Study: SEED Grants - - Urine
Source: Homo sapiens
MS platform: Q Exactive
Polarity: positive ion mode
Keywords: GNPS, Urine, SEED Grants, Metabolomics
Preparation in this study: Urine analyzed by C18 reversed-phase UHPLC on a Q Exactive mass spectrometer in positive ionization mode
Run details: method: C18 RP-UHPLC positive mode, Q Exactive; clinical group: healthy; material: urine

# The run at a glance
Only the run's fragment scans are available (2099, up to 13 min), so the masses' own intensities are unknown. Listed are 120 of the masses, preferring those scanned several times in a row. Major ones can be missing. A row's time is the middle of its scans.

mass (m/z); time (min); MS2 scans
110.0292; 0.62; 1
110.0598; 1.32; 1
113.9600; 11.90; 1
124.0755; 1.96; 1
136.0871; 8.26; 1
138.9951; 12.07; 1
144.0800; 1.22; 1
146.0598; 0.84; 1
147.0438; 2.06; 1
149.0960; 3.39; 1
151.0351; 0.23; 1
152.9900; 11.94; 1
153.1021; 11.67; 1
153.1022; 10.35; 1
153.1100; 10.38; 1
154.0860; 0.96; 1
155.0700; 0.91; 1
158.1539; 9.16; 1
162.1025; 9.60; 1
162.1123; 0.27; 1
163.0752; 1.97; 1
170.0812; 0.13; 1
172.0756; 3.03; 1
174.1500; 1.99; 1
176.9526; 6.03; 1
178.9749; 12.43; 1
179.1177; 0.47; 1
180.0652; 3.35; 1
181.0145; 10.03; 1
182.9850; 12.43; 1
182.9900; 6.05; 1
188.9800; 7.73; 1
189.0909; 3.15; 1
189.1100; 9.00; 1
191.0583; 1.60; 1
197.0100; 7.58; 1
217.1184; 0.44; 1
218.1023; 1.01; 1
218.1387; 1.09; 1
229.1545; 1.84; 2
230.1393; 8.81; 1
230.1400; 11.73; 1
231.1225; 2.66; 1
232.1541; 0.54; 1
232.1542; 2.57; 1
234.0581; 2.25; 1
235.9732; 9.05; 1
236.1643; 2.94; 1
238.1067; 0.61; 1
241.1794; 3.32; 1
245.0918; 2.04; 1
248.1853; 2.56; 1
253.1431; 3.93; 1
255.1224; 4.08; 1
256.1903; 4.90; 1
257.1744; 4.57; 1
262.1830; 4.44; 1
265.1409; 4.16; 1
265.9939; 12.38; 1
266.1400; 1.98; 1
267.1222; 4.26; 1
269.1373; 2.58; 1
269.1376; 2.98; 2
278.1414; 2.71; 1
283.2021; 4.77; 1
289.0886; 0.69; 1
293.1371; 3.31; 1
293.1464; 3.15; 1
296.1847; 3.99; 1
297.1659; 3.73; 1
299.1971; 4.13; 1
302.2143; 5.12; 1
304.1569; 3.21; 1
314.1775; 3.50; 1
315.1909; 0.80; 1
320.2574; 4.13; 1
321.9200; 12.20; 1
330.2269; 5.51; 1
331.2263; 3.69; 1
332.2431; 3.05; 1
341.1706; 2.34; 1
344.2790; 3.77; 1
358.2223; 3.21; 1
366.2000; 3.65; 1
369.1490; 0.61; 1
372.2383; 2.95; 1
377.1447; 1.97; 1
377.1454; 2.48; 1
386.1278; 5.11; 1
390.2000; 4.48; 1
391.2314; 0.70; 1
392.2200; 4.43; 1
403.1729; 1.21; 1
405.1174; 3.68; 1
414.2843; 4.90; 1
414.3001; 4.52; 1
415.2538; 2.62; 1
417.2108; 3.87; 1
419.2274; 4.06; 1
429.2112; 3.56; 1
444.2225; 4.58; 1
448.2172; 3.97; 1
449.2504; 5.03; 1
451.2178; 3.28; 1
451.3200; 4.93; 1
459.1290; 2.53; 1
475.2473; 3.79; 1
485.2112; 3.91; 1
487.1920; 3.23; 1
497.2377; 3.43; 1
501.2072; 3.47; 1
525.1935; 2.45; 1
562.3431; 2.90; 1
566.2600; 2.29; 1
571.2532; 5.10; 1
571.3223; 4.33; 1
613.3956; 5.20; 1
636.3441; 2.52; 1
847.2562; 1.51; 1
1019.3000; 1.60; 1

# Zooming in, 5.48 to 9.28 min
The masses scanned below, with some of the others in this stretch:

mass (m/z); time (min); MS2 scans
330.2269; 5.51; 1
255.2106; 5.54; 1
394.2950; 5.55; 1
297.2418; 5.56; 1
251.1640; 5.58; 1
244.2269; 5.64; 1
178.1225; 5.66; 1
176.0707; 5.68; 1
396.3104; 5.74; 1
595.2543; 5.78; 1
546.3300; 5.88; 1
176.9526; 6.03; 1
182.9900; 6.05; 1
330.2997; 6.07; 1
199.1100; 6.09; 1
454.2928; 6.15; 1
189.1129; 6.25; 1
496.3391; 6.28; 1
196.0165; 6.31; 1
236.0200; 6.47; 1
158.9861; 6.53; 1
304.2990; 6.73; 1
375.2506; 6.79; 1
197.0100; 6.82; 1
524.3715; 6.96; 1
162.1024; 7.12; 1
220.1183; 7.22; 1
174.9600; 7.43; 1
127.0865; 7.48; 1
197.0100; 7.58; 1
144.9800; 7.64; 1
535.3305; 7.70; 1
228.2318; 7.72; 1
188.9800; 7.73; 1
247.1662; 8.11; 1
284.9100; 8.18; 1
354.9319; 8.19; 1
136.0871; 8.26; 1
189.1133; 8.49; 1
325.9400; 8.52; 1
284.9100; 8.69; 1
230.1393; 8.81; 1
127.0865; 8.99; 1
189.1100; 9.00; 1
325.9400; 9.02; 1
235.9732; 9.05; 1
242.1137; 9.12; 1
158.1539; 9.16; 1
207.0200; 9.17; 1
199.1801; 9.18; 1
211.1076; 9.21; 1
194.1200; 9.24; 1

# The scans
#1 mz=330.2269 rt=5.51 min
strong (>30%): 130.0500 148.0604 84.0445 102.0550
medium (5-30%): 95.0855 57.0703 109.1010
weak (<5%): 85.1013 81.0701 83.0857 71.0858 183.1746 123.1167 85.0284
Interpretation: C17H31NO5, seen as [M+H]+. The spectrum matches glutamate dodecanoic acid, CCCCCCCCCCCC(=O)NC(CCC(=O)O)C(=O)O (MSI level 2). Chain isomers are possible.
Peaks:
- m/z 57.0703 C4H9+
- m/z 71.0858 C5H11+
- m/z 81.0701 C6H9+
- m/z 83.0857 C6H11+
- m/z 84.0445 C4H6NO+
- m/z 85.1013 C6H13+
- m/z 95.0855 C7H11+
- m/z 102.0550 C4H8NO2+
- m/z 109.1010 C8H13+
- m/z 123.1167 C9H15+
- m/z 130.0500 C5H8NO3+
- m/z 148.0604 C5H10NO4+
- m/z 183.1746 C12H23O+

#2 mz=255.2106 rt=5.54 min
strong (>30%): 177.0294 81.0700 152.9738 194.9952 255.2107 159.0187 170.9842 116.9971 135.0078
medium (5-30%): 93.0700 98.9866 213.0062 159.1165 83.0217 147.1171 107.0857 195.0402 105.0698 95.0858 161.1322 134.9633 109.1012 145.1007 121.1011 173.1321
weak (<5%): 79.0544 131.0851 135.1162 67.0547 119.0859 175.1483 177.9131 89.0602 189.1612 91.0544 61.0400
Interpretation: Tentative composition C19H27+. This spectrum alone may not be enough to confirm it. Some main peaks are unassigned, so the spectrum may be mixed.

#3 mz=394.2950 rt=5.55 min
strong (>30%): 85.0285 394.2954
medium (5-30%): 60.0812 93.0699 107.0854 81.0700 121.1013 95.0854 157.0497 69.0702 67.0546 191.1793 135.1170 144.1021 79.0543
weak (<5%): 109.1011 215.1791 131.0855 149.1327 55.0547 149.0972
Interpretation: Ion formula C23H40NO4+; adduct and structure open. (p = 1.00). Likely class: Fatty Acyls.
Peaks:
- m/z 60.0812 C3H10N+
- m/z 67.0546 C5H7+
- m/z 69.0702 C5H9+
- m/z 79.0543 C6H7+
- m/z 81.0700 C6H9+
- m/z 85.0285 C4H5O2+
- m/z 93.0699 C7H9+
- m/z 95.0854 C7H11+
- m/z 107.0854 C8H11+
- m/z 109.1011 C8H13+
- m/z 121.1013 C9H13+
- m/z 135.1170 C10H15+
- m/z 144.1021 C7H14NO2+
- m/z 157.0497 C7H9O4+
- m/z 191.1793 C14H23+
- m/z 394.2954 precursor

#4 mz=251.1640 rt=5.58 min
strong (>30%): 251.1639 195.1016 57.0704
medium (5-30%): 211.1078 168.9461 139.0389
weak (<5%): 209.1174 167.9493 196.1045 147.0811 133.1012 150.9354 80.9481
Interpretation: C15H23O3+; most likely C15H22O3 as [M+H]+. No structure assigned. (p = 0.95). Likely class: Benzene and substituted derivatives.
Peaks:
- m/z 57.0704 C4H9+
- m/z 139.0389 C7H7O3+
- m/z 195.1016 C11H15O3+
- m/z 251.1639 precursor

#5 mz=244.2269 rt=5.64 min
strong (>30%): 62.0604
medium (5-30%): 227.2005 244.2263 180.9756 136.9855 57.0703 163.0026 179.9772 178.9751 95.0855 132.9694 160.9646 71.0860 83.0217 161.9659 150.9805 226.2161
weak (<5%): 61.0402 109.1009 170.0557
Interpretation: NAE 12:0, C14H29NO2, [M+H]+; N-acylethanolamine by its class-specific fragments.
Peaks:
- m/z 57.0703 C4H9+
- m/z 62.0604 C2H8NO+
- m/z 71.0860 C5H11+
- m/z 95.0855 C7H11+
- m/z 226.2161 C14H28NO+
- m/z 227.2005 C14H27O2+
- m/z 244.2263 precursor

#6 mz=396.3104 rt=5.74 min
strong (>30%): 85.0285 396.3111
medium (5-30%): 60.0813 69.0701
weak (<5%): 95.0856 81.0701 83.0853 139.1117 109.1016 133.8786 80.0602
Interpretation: Ion formula C23H42NO4+; adduct and structure open. (p = 1.00). Likely class: Fatty Acyls.
Peaks:
- m/z 60.0813 C3H10N+
- m/z 69.0701 C5H9+
- m/z 85.0285 C4H5O2+
- m/z 95.0856 C7H11+
- m/z 396.3111 precursor

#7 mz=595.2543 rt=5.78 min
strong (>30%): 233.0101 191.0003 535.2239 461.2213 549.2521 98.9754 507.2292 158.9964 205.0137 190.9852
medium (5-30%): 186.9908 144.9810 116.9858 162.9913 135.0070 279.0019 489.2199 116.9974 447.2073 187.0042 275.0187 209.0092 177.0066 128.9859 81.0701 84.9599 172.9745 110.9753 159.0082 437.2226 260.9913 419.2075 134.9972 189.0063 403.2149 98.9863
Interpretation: Small ions: 81.0701 C6H9+. No confident formula. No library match.

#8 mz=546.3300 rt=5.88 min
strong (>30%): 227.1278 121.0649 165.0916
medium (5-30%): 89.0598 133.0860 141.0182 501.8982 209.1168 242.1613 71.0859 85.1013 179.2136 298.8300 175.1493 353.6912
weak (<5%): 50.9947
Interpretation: C27H48NO10+; most likely C27H44O10 as [M+NH4]+. No structure assigned. (p = 0.77).
Ranked candidates for C27H44O10 [M+NH4]+:
- C#CCOCCOCCOCCOCCOCCOCCOCCOCCOCCOc1ccccc1: 0.12
- other: 0.88
Peaks:
- m/z 71.0859 C5H11+
- m/z 85.1013 C6H13+
- m/z 89.0598 C4H9O2+
- m/z 121.0649 C8H9O+
- m/z 133.0860 C6H13O3+
- m/z 141.0182 C6H5O4+
- m/z 165.0916 C10H13O2+
- m/z 209.1168 C12H17O3+
- m/z 227.1278 C12H19O4+

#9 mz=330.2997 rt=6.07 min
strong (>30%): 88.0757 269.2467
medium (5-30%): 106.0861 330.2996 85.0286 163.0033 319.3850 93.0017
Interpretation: Ion formula C19H40NO3+; adduct and structure open. (p = 1.00).
Peaks:
- m/z 85.0286 C4H5O2+
- m/z 88.0757 C4H10NO+
- m/z 106.0861 C4H12NO2+
- m/z 269.2467 C17H33O2+
- m/z 330.2996 precursor

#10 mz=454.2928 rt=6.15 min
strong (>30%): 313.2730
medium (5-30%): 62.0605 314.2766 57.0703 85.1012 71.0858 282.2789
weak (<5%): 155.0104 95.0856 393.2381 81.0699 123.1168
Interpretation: Level 3: LPE 16:0 | C21H44NO7P | [M+H]+.
Peaks:
- m/z 57.0703 C4H9+
- m/z 62.0605 C2H8NO+
- m/z 71.0858 C5H11+
- m/z 85.1012 C6H13+
- m/z 155.0104 C3H8O5P+
- m/z 282.2789 C18H36NO+
- m/z 313.2730 C19H37O3+

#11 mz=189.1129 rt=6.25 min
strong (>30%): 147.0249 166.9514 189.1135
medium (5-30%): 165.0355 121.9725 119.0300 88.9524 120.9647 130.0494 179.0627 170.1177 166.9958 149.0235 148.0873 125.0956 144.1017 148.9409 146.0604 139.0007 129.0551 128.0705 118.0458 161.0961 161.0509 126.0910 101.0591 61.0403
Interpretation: Small ions: 129.0551 C6H9O3+. No confident formula. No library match.

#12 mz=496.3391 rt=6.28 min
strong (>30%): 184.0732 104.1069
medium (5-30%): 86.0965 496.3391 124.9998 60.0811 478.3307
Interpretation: lysophosphatidylcholine; LPC 16:0; C24H50NO7P; [M+H]+.
Peaks:
- m/z 60.0811 C3H10N+
- m/z 86.0965 C5H12N+
- m/z 104.1069 C5H14NO+
- m/z 124.9998 C2H6O4P+
- m/z 184.0732 C5H15NO4P+
- m/z 478.3307 C24H49NO6P+
- m/z 496.3391 precursor

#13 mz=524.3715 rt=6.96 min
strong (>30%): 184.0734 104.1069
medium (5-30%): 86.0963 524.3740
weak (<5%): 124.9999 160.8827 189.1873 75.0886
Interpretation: Fragments are those of a lysophosphatidylcholine. Mass fits LPC 18:0, C26H54NO7P, as [M+H]+.
Peaks:
- m/z 86.0963 C5H12N+
- m/z 104.1069 C5H14NO+
- m/z 124.9999 C2H6O4P+
- m/z 184.0734 C5H15NO4P+
- m/z 524.3740 precursor

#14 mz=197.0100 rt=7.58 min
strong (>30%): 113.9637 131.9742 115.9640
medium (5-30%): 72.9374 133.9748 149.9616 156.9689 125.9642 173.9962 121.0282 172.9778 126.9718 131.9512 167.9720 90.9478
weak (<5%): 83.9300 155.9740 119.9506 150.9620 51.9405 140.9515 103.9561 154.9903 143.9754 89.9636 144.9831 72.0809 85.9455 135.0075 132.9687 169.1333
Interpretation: Likely inorganic or metal-containing ion. (p = 0.80)

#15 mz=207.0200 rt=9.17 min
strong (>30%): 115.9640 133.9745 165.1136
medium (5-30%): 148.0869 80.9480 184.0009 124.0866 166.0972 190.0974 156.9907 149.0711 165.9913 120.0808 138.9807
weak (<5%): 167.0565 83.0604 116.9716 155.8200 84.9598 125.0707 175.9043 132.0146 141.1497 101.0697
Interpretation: No confident formula. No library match.

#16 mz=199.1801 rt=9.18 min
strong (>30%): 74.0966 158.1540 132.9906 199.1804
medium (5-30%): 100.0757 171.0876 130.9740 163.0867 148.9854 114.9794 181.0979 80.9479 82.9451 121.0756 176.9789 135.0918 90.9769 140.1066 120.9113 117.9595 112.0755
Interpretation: Tentative composition C11H23N2O+. (p = 0.74). Likely class: Organic carbonic acids and derivatives.
Peaks:
- m/z 74.0966 C4H12N+
- m/z 100.0757 C5H10NO+
- m/z 112.0755 C6H10NO+
- m/z 140.1066 C8H14NO+
- m/z 158.1540 C9H20NO+
- m/z 199.1804 precursor

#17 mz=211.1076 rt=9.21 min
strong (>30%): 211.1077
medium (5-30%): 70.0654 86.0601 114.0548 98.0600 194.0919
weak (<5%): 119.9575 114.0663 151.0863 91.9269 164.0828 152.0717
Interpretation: Tentatively Cyclic-Pro-hyp, O=C1C2CC(O)CN2C(=O)C2CCCN12 or a related isomer (C10H14N2O3, [M+H]+). (p = 0.60). Likely class: Carboxylic acids and derivatives.
Peaks:
- m/z 70.0654 C4H8N+
- m/z 86.0601 C4H8NO+
- m/z 98.0600 C5H8NO+
- m/z 114.0548 C5H8NO2+
- m/z 151.0863 C8H11N2O+
- m/z 211.1077 precursor

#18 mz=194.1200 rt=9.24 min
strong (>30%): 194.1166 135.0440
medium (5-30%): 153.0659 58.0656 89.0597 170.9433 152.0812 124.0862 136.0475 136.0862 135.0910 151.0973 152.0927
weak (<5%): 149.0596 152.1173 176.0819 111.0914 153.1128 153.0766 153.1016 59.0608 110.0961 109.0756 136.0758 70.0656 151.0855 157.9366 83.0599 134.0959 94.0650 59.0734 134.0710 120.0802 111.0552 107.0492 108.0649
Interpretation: Small ions: 89.0597 C4H9O2+, 58.0656 C3H8N+. Often a marker: 89.0597 (polyethylene glycol unit); isomers are possible. No confident formula. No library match.

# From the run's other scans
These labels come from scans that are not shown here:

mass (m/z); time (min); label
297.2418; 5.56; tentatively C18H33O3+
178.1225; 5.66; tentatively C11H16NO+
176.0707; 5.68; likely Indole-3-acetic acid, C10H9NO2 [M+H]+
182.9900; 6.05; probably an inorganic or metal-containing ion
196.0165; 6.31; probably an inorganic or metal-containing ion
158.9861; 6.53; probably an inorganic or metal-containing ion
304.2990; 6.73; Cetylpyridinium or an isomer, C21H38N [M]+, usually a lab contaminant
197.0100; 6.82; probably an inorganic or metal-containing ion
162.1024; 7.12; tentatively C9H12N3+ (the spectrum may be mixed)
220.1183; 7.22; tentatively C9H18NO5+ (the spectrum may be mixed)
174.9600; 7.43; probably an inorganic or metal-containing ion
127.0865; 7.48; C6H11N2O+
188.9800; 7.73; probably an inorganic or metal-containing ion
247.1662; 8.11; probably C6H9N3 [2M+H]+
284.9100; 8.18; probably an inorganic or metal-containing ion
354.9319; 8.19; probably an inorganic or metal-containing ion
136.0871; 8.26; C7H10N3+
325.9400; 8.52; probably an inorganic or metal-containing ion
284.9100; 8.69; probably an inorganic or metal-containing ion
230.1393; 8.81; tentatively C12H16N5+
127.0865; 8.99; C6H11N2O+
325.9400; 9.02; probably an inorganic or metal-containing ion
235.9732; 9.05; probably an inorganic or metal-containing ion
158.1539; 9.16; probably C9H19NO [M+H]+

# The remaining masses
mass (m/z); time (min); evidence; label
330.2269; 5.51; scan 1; putatively glutamate dodecanoic acid or an isomer, C17H31NO5 [M+H]+
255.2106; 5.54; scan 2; tentatively C19H27+ (the spectrum may be mixed)
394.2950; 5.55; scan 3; C23H40NO4+
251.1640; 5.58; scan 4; probably C15H22O3 [M+H]+
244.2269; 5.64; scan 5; NAE 12:0, C14H29NO2 [M+H]+
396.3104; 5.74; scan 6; C23H42NO4+
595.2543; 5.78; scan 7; no label
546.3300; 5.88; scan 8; probably C27H44O10 [M+NH4]+
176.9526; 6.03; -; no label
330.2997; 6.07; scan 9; C19H40NO3+
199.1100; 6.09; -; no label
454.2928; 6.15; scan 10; LPE 16:0, C21H44NO7P [M+H]+
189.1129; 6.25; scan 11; no label
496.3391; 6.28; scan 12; LPC 16:0, C24H50NO7P [M+H]+
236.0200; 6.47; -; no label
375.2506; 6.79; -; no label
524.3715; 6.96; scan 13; LPC 18:0, C26H54NO7P [M+H]+
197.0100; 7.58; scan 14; probably an inorganic or metal-containing ion
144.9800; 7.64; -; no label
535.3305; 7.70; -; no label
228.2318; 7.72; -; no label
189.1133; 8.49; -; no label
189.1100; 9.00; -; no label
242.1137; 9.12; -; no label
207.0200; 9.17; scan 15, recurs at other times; no label (perhaps background, or a peak's tail)
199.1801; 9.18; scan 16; tentatively C11H23N2O+
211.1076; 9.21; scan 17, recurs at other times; tentatively Cyclic-Pro-hyp or an isomer, C10H14N2O3 [M+H]+ (perhaps background, or a peak's tail)
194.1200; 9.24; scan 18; no label